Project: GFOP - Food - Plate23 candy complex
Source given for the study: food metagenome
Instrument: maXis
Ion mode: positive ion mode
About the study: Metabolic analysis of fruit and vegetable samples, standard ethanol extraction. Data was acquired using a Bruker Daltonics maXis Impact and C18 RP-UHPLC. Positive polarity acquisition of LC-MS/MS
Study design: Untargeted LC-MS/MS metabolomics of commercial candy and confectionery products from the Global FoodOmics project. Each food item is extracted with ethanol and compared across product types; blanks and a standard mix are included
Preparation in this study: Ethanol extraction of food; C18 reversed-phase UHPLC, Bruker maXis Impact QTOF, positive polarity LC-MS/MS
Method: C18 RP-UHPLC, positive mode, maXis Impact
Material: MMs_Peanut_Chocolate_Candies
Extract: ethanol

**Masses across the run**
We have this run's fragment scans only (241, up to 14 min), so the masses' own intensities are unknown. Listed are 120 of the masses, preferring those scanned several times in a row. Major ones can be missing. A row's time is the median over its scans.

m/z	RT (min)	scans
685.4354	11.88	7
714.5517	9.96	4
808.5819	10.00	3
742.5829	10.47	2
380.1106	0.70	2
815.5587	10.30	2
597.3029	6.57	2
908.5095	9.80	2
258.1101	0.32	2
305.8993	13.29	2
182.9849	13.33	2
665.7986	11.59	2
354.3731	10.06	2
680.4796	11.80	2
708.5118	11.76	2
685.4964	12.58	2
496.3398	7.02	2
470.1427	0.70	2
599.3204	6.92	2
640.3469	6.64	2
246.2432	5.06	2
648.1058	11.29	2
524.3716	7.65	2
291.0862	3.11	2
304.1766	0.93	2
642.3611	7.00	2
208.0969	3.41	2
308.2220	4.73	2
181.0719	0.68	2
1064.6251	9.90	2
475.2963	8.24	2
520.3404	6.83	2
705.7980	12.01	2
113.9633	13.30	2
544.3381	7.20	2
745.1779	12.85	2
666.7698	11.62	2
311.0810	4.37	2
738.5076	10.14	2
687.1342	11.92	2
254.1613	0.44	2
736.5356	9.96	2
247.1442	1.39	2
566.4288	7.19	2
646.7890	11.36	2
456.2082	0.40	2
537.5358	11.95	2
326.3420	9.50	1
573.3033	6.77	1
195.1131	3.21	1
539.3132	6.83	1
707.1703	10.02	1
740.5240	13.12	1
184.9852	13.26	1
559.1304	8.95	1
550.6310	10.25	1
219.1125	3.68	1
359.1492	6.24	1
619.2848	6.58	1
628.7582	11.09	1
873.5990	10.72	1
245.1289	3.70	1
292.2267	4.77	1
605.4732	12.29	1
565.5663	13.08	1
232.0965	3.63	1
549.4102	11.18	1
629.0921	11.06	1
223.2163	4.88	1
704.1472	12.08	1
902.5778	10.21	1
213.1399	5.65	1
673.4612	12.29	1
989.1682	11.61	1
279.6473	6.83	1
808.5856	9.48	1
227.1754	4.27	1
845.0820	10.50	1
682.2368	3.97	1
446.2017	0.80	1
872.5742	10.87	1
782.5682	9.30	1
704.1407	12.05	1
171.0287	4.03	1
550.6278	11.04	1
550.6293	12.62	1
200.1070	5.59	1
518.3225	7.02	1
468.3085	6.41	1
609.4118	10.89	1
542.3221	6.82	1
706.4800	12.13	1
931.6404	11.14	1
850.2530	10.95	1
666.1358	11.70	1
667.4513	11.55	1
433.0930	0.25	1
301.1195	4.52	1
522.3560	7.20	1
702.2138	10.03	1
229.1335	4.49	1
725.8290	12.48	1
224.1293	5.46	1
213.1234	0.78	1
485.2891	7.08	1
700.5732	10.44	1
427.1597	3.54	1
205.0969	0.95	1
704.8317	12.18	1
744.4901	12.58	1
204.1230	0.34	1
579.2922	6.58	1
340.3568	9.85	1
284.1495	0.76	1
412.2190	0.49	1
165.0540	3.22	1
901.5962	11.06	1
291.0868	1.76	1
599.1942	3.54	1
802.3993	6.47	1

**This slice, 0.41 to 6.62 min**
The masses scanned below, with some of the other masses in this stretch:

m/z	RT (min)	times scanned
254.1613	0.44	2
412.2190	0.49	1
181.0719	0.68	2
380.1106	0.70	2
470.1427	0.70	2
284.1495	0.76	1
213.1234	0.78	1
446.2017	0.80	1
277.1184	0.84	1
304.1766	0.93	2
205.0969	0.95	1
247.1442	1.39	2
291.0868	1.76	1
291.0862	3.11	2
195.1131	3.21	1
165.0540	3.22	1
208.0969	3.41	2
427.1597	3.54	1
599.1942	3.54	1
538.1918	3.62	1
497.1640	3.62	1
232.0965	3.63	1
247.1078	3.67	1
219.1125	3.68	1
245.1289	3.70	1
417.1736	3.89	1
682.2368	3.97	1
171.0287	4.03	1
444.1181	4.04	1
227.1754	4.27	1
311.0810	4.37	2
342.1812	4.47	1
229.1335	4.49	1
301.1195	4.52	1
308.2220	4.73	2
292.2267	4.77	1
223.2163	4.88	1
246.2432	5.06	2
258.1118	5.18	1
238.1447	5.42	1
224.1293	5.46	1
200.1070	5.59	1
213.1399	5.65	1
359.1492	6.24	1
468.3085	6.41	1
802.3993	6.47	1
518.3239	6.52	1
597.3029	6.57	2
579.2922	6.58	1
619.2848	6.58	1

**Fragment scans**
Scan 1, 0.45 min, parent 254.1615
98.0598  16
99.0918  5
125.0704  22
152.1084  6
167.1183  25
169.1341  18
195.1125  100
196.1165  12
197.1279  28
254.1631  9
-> Tentatively Verpacamide A, NC(N)=NCCCC1NC(=O)C2CCCN2C1=O or a related isomer (C11H19N5O2, [M+H]+). (p = 0.63).
Fragment ions:
- 98.0598: C5H8NO+
- 99.0918: C5H11N2+
- 125.0704: C6H9N2O+
- 167.1183: C9H15N2O+
- 169.1341: C9H17N2O+
- 195.1125: C10H15N2O2+
- 197.1279: C10H17N2O2+
- 254.1631: C11H20N5O2+ precursor

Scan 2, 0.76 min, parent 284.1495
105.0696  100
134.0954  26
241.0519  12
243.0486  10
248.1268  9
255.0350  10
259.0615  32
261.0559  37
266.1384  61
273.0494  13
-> Ion formula probably C14H22NO5+. This spectrum alone may not be enough to confirm it. (p = 0.60).
Fragment ions:
- 105.0696: C8H9+
- 134.0954: C9H12N+
- 248.1268: C14H18NO3+
- 266.1384: C14H20NO4+
Structure candidates for C14H21NO5 [M+H]+, most likely first:
- 0.08 3,4,5,6-tetrahydroxy-2-(2-phenylethylamino)hexanal, O=CC(NCCc1ccccc1)C(O)C(O)C(O)CO
- 0.03 OCC1OC(O)(CNCCc2ccccc2)C(O)C1O (in silico)
- 0.03 OC1COC(O)(CNCCc2ccccc2)C(O)C1O (in silico)
- 0.86 not listed

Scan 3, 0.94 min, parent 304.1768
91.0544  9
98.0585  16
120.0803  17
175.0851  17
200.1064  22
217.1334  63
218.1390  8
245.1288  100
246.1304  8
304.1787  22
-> [M+H]+ of C15H21N5O2; probably N=C(N)NCCCC1NC(=O)C(Cc2ccccc2)NC1=O or a near isomer. (p = 0.79). Class: Carboxylic acids and derivatives.
Fragment ions:
- 91.0544: C7H7+
- 120.0803: C8H10N+
- 175.0851: C8H9N5+•
- 200.1064: C13H14NO+
- 217.1334: C13H17N2O+
- 245.1288: C14H17N2O2+
- 304.1787: C15H22N5O2+ precursor

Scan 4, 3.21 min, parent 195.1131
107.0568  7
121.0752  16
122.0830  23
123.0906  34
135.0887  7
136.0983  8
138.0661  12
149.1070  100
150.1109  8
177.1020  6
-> Ion formula probably C10H15N2O2+. This spectrum alone may not be enough to confirm it. (p = 0.63).
Fragment ions:
- 121.0752: C7H9N2+
- 122.0830: C7H10N2+•
- 123.0906: C7H11N2+
- 149.1070: C9H13N2+
- 177.1020: C10H13N2O+

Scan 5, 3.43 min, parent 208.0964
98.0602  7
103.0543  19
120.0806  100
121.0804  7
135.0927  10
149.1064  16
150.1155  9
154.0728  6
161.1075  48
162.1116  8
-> Likely N-acetylphenylalanine, CC(=O)NC(Cc1ccccc1)C(=O)O (C11H13NO3, [M+H]+). (p = 0.76). Class: Carboxylic acids and derivatives.
Fragment ions:
- 98.0602: C5H8NO+
- 103.0543: C8H7+
- 120.0806: C8H10N+ phenylalanine immonium
Structure candidates for C11H13NO3 [M+H]+, most likely first:
- 0.76 N-acetylphenylalanine, CC(=O)NC(Cc1ccccc1)C(=O)O
- 0.24 not listed

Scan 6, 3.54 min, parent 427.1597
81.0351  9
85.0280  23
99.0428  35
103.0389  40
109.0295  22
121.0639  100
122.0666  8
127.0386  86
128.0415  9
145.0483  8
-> Ion formula probably C20H27O10+. Another ion of the same compound would help confirm this. (p = 0.63).
Fragment ions:
- 85.0280: C4H5O2+
- 103.0389: C4H7O3+
- 121.0639: C8H9O+
- 127.0386: C6H7O3+

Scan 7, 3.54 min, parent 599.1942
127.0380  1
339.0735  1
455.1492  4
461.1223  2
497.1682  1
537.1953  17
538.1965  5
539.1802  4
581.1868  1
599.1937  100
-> Likely formula C25H36O15 ([M+Na]+, ion C25H36NaO15+). (p = 0.79).
Fragment ions:
- 127.0380: C6H7O3+
- 537.1953: C24H34NaO12+
- 599.1937: C25H36NaO15+ precursor
Structure candidates for C25H36O15 [M+Na]+, most likely first:
- 0.21 CC(O)(CC(=O)O)CC(=O)OCC1OC(OCCc2ccc(O)cc2)C(OC2OCC(O)(CO)C2O)C(O)C1O
- 0.79 not listed

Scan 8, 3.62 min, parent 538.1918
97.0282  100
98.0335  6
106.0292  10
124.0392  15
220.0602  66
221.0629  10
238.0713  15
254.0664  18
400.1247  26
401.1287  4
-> Tentatively O=C(OCC1(O)COC(OC2C(Oc3ccc(CCO)cc3)OC(CO)C(O)C2O)C1O)c1cccnc1 or a related isomer (C25H31NO12, [M+H]+). (p = 0.56). Class: Organooxygen compounds.
Fragment ions:
- 97.0282: C5H5O2+
- 106.0292: C6H4NO+
- 124.0392: C6H6NO2+
- 220.0602: C11H10NO4+
- 238.0713: C11H12NO5+
- 254.0664: C11H12NO6+
- 400.1247: C17H22NO10+

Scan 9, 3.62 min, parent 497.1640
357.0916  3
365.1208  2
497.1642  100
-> Ion formula probably C21H30NaO12+. Another ion of the same compound would help confirm this.

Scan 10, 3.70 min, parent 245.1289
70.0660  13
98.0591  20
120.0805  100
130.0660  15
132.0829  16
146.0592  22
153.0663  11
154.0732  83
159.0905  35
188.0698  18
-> [M+H]+ of C14H16N2O2; probably cyclo(L-Phe-D-Pro), O=C1NC(Cc2ccccc2)C(=O)N2CCCC12 or a near isomer. (p = 0.85).
Fragment ions:
- 98.0591: C5H8NO+
- 120.0805: C8H10N+
- 146.0592: C9H8NO+
- 153.0663: C7H9N2O2+
- 154.0732: C7H10N2O2+•
- 159.0905: C10H11N2+
- 188.0698: C11H10NO2+

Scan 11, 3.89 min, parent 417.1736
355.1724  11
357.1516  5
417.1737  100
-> Tentatively CCCC(C)OC1OC(COC(=O)CC(C)(O)CC(=O)O)C(O)C(O)C1O or a related isomer (C17H30O10, [M+Na]+). A better scan would help confirm this. (p = 0.56).
Fragment ions:
- 355.1724: C16H28NaO7+
- 357.1516: C15H26NaO8+
- 417.1737: C17H30NaO10+ precursor

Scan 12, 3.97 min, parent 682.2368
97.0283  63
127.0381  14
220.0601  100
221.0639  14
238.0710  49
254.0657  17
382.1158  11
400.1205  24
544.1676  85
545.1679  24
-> Likely formula C31H39NO16 ([M+H]+, ion C31H40NO16+). (p = 0.82).
Fragment ions:
- 97.0283: C5H5O2+
- 127.0381: C6H7O3+
- 220.0601: C11H10NO4+
- 238.0710: C11H12NO5+
- 254.0657: C11H12NO6+
- 545.1679: C30H27NO9+•

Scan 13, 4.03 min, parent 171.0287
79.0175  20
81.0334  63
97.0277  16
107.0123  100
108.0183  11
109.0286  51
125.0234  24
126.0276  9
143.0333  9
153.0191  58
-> [M+H]+ of C7H6O5; best candidate, uncertain: Gallic acid, O=C(O)c1cc(O)c(O)c(O)c1. (p = 0.63).
Fragment ions:
- 79.0175: C5H3O+
- 81.0334: C5H5O+
- 97.0277: C5H5O2+
- 109.0286: C6H5O2+
- 125.0234: C6H5O3+
- 143.0333: C6H7O4+
Structure candidates for C7H6O5 [M+H]+, most likely first:
- 0.63 Gallic acid, O=C(O)c1cc(O)c(O)c(O)c1
- 0.06 7-oxabicyclo[4.2.0]octa-1(6),2,4-triene-4,5,8,8-tetrol, Oc1ccc2c(c1O)OC2(O)O
- 0.31 not listed

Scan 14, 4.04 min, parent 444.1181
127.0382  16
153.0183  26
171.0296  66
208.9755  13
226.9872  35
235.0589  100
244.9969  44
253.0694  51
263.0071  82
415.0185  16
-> Unknown.

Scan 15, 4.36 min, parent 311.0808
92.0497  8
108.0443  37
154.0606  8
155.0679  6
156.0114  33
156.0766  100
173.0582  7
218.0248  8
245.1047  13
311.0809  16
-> Likely Sulfadimethoxine, COc1cc(NS(=O)(=O)c2ccc(N)cc2)nc(OC)n1 (C12H14N4O4S, [M+H]+). (p = 0.79). Class: Benzene and substituted derivatives.
Fragment ions:
- 92.0497: C6H6N+
- 108.0443: C6H6NO+
- 154.0606: C6H8N3O2+
- 156.0114: C6H6NO2S+
- 156.0766: C6H10N3O2+
- 311.0809: C12H15N4O4S+ precursor
Structure candidates for C12H14N4O4S [M+H]+, most likely first:
- 0.79 Sulfadimethoxine, COc1cc(NS(=O)(=O)c2ccc(N)cc2)nc(OC)n1
- 0.09 sulphamoprine, COc1cc(OC)nc(NS(=O)(=O)c2ccc(N)cc2)n1
- 0.05 Sulfadoxine, COc1ncnc(NS(=O)(=O)c2ccc(N)cc2)c1OC
- 0.07 not listed

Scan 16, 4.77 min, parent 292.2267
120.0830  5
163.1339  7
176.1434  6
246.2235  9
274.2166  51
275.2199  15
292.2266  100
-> Likely formula C18H29NO2 ([M+H]+, ion C18H30NO2+). A better scan would help confirm this. (p = 0.89).
Fragment ions:
- 176.1434: C12H18N+
- 274.2166: C18H28NO+
- 292.2266: C18H30NO2+ precursor

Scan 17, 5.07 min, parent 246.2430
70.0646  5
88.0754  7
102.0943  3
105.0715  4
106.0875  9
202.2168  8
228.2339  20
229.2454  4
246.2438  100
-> The ion is C14H32NO2+. A better scan would help confirm this.

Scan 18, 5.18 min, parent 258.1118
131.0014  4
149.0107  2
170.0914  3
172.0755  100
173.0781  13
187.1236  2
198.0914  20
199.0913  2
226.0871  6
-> Ion formula probably C15H16NO3+. (p = 0.58).
Fragment ions:
- 172.0755: C11H10NO+
- 198.0914: C13H12NO+

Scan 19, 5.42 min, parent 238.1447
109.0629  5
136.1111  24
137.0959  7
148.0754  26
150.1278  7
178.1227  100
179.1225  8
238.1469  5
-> Likely formula C13H19NO3 ([M+H]+, ion C13H20NO3+). (p = 0.85).
Fragment ions:
- 136.1111: C9H14N+
- 137.0959: C9H13O+
- 148.0754: C9H10NO+
- 150.1278: C10H16N+
- 178.1227: C11H16NO+

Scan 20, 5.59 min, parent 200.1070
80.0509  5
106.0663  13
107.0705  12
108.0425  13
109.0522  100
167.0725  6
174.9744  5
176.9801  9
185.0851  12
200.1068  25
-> Likely formula C13H13NO ([M+H]+, ion C13H14NO+). A better scan would help confirm this. (p = 0.93).
Fragment ions:
- 109.0522: C6H7NO+•
- 200.1068: C13H14NO+ precursor

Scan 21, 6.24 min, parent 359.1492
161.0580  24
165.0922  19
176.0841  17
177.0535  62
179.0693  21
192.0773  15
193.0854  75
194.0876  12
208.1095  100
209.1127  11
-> Likely formula C20H22O6 ([M+H]+, ion C20H23O6+). (p = 0.75).
Fragment ions:
- 177.0535: C10H9O3+
- 179.0693: C10H11O3+
- 192.0773: C11H12O3+•
- 193.0854: C11H13O3+
- 208.1095: C12H16O3+•
Structure candidates for C20H22O6 [M+H]+, most likely first:
- 0.15 COc1cc(C2Oc3cc(C(C)=O)ccc3OC2C)cc(OC)c1OC (in silico)
- 0.85 not listed

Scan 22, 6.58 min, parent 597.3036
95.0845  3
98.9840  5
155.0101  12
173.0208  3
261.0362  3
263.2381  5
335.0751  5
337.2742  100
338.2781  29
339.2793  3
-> Tentatively the lipid LPI 18:2 (C27H49O12P, [M+H]+). (p = 0.67).
Fragment ions:
- 98.9840: H4O4P+
- 155.0101: C3H8O5P+
- 337.2742: C21H37O3+

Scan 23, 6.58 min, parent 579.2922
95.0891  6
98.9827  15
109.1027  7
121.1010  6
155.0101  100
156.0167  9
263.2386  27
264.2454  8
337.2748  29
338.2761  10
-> Comes out with scan 22, and together they fit one molecule, C27H49O12P, as [M+H]+ there and [M+H-H2O]+ here. The ion is then C27H48O11P+.
Fragment ions:
- 121.1010: C9H13+
- 155.0101: C3H8O5P+

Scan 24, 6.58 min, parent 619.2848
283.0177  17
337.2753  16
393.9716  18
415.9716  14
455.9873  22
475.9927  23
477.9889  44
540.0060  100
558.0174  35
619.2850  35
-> Appears at about the same time as scan 22, and the two masses fit one molecule, C27H49O12P, as [M+H]+ there and [M+Na]+ here. That would make the ion C27H49NaO12P+.

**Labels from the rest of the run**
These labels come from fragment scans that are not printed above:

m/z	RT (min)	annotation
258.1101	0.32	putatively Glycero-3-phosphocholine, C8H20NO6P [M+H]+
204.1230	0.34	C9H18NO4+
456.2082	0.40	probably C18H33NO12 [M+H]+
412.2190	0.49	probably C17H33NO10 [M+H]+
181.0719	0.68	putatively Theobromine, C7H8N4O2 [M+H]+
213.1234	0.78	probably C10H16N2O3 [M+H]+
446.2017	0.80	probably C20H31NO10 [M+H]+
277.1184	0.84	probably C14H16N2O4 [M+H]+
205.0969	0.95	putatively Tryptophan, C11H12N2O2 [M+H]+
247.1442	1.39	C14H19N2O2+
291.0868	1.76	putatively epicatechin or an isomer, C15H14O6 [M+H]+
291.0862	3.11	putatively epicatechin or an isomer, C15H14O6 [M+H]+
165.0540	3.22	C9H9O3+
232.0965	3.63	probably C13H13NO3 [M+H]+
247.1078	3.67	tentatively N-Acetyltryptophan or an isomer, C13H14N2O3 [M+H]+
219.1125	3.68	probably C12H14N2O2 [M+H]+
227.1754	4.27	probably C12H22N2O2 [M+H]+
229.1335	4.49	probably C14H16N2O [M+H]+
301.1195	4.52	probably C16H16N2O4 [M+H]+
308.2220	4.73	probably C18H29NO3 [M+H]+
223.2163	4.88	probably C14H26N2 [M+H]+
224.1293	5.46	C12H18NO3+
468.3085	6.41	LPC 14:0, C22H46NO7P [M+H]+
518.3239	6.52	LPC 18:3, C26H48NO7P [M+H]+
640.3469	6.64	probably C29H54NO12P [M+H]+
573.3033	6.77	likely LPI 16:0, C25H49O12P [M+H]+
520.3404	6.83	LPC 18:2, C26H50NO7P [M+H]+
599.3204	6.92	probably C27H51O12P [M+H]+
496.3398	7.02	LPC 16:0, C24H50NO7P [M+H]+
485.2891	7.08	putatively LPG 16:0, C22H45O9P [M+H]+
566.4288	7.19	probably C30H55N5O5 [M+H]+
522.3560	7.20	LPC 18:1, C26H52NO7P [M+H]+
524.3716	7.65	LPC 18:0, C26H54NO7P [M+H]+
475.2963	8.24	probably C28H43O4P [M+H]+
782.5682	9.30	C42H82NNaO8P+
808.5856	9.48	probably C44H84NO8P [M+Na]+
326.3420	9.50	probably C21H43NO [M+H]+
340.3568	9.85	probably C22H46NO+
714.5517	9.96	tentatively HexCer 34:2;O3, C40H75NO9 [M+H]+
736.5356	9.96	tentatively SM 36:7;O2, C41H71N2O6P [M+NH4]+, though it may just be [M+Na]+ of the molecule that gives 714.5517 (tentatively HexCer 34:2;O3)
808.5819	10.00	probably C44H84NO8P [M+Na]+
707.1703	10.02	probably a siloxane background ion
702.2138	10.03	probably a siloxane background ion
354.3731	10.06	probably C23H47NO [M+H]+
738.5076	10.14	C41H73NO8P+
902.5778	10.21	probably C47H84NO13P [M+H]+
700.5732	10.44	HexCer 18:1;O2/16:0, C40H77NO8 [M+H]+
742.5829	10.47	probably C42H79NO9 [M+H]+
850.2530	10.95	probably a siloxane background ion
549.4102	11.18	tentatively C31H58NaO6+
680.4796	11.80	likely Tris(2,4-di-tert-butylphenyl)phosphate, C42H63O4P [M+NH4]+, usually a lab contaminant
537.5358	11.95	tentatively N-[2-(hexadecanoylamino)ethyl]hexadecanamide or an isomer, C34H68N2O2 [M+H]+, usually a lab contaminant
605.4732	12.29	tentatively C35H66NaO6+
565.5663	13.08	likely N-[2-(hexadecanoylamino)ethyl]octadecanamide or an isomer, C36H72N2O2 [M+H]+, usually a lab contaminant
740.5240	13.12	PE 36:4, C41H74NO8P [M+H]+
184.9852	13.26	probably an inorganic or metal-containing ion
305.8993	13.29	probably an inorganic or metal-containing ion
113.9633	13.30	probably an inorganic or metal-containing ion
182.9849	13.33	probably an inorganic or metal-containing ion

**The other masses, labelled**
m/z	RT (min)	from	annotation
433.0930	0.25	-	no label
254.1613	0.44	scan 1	tentatively Verpacamide A or an isomer, C11H19N5O2 [M+H]+
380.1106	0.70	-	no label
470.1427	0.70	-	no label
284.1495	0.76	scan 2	tentatively C14H22NO5+
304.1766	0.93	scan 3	likely N=C(N)NCCCC1NC(=O)C(Cc2ccccc2)NC1=O or an isomer, C15H21N5O2 [M+H]+
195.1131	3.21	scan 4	tentatively C10H15N2O2+
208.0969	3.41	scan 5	likely N-acetylphenylalanine, C11H13NO3 [M+H]+
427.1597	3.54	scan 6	tentatively C20H27O10+
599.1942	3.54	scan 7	probably C25H36O15 [M+Na]+
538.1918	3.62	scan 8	tentatively O=C(OCC1(O)COC(OC2C(Oc3ccc(CCO)cc3)OC(CO)C(O)C2O)C1O)c1cccnc1 or an isomer, C25H31NO12 [M+H]+
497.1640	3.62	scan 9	tentatively C21H30NaO12+
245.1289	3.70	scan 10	likely cyclo(L-Phe-D-Pro) or an isomer, C14H16N2O2 [M+H]+
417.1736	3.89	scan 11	tentatively CCCC(C)OC1OC(COC(=O)CC(C)(O)CC(=O)O)C(O)C(O)C1O or an isomer, C17H30O10 [M+Na]+
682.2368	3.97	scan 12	probably C31H39NO16 [M+H]+
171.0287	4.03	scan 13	tentatively Gallic acid, C7H6O5 [M+H]+
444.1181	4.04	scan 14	no label
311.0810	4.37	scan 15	likely Sulfadimethoxine, C12H14N4O4S [M+H]+, often an added standard
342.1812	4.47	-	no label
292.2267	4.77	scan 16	probably C18H29NO2 [M+H]+
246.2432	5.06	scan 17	probably C14H32NO2+
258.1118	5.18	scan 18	tentatively C15H16NO3+
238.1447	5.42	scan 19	probably C13H19NO3 [M+H]+
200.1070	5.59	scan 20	probably C13H13NO [M+H]+
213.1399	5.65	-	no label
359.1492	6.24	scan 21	probably C20H22O6 [M+H]+
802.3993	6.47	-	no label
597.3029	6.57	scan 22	tentatively LPI 18:2, C27H49O12P [M+H]+
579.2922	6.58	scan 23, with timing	probably [M+H-H2O]+ of the molecule that gives 597.3029 (tentatively LPI 18:2)
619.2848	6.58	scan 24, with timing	probably [M+Na]+ of the molecule that gives 597.3029 (tentatively LPI 18:2)
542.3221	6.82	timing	probably [M+Na]+ of the molecule that gives 520.3404 (LPC 18:2)
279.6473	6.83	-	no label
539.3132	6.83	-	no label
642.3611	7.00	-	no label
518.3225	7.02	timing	probably [M+Na]+ of the molecule that gives 496.3398 (LPC 16:0)
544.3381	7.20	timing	probably [M+Na]+ of the molecule that gives 522.3560 (LPC 18:1)
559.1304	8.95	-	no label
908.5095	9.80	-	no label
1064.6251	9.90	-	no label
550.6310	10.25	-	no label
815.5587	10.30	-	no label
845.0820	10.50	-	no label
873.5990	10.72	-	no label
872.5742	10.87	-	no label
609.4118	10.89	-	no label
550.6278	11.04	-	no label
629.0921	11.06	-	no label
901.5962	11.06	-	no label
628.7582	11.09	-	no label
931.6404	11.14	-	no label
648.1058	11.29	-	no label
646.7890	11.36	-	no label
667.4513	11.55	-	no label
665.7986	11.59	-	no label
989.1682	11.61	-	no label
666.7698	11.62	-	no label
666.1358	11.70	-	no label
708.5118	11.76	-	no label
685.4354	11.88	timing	probably [M+Na]+ of the molecule that gives 680.4796 (likely Tris(2,4-di-tert-butylphenyl)phosphate), usually a lab contaminant
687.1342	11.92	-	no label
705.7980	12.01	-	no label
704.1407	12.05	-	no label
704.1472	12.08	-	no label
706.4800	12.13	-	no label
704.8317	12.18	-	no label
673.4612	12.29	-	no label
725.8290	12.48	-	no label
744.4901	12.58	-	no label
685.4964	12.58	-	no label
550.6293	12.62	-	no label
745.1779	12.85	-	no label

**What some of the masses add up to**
- At 6.57 min, 3 masses probably come from one molecule, tentatively LPI 18:2 (C27H49O12P): 597.3029 [M+H]+, 619.2848 [M+Na]+ and 579.2922 [M+H-H2O]+.
- At 6.83 min, 2 masses probably come from one molecule, LPC 18:2 (C26H50NO7P): 520.3404 [M+H]+ and 542.3221 [M+Na]+.
- At 7.02 min, 2 masses probably come from one molecule, LPC 16:0 (C24H50NO7P): 496.3398 [M+H]+ and 518.3225 [M+Na]+.
- At 7.20 min, 2 masses probably come from one molecule, LPC 18:1 (C26H52NO7P): 522.3560 [M+H]+ and 544.3381 [M+Na]+.
- At 11.80 min, 2 masses probably come from one molecule, likely Tris(2,4-di-tert-butylphenyl)phosphate (C42H63O4P), usually a lab contaminant: 680.4796 [M+NH4]+ and 685.4354 [M+Na]+.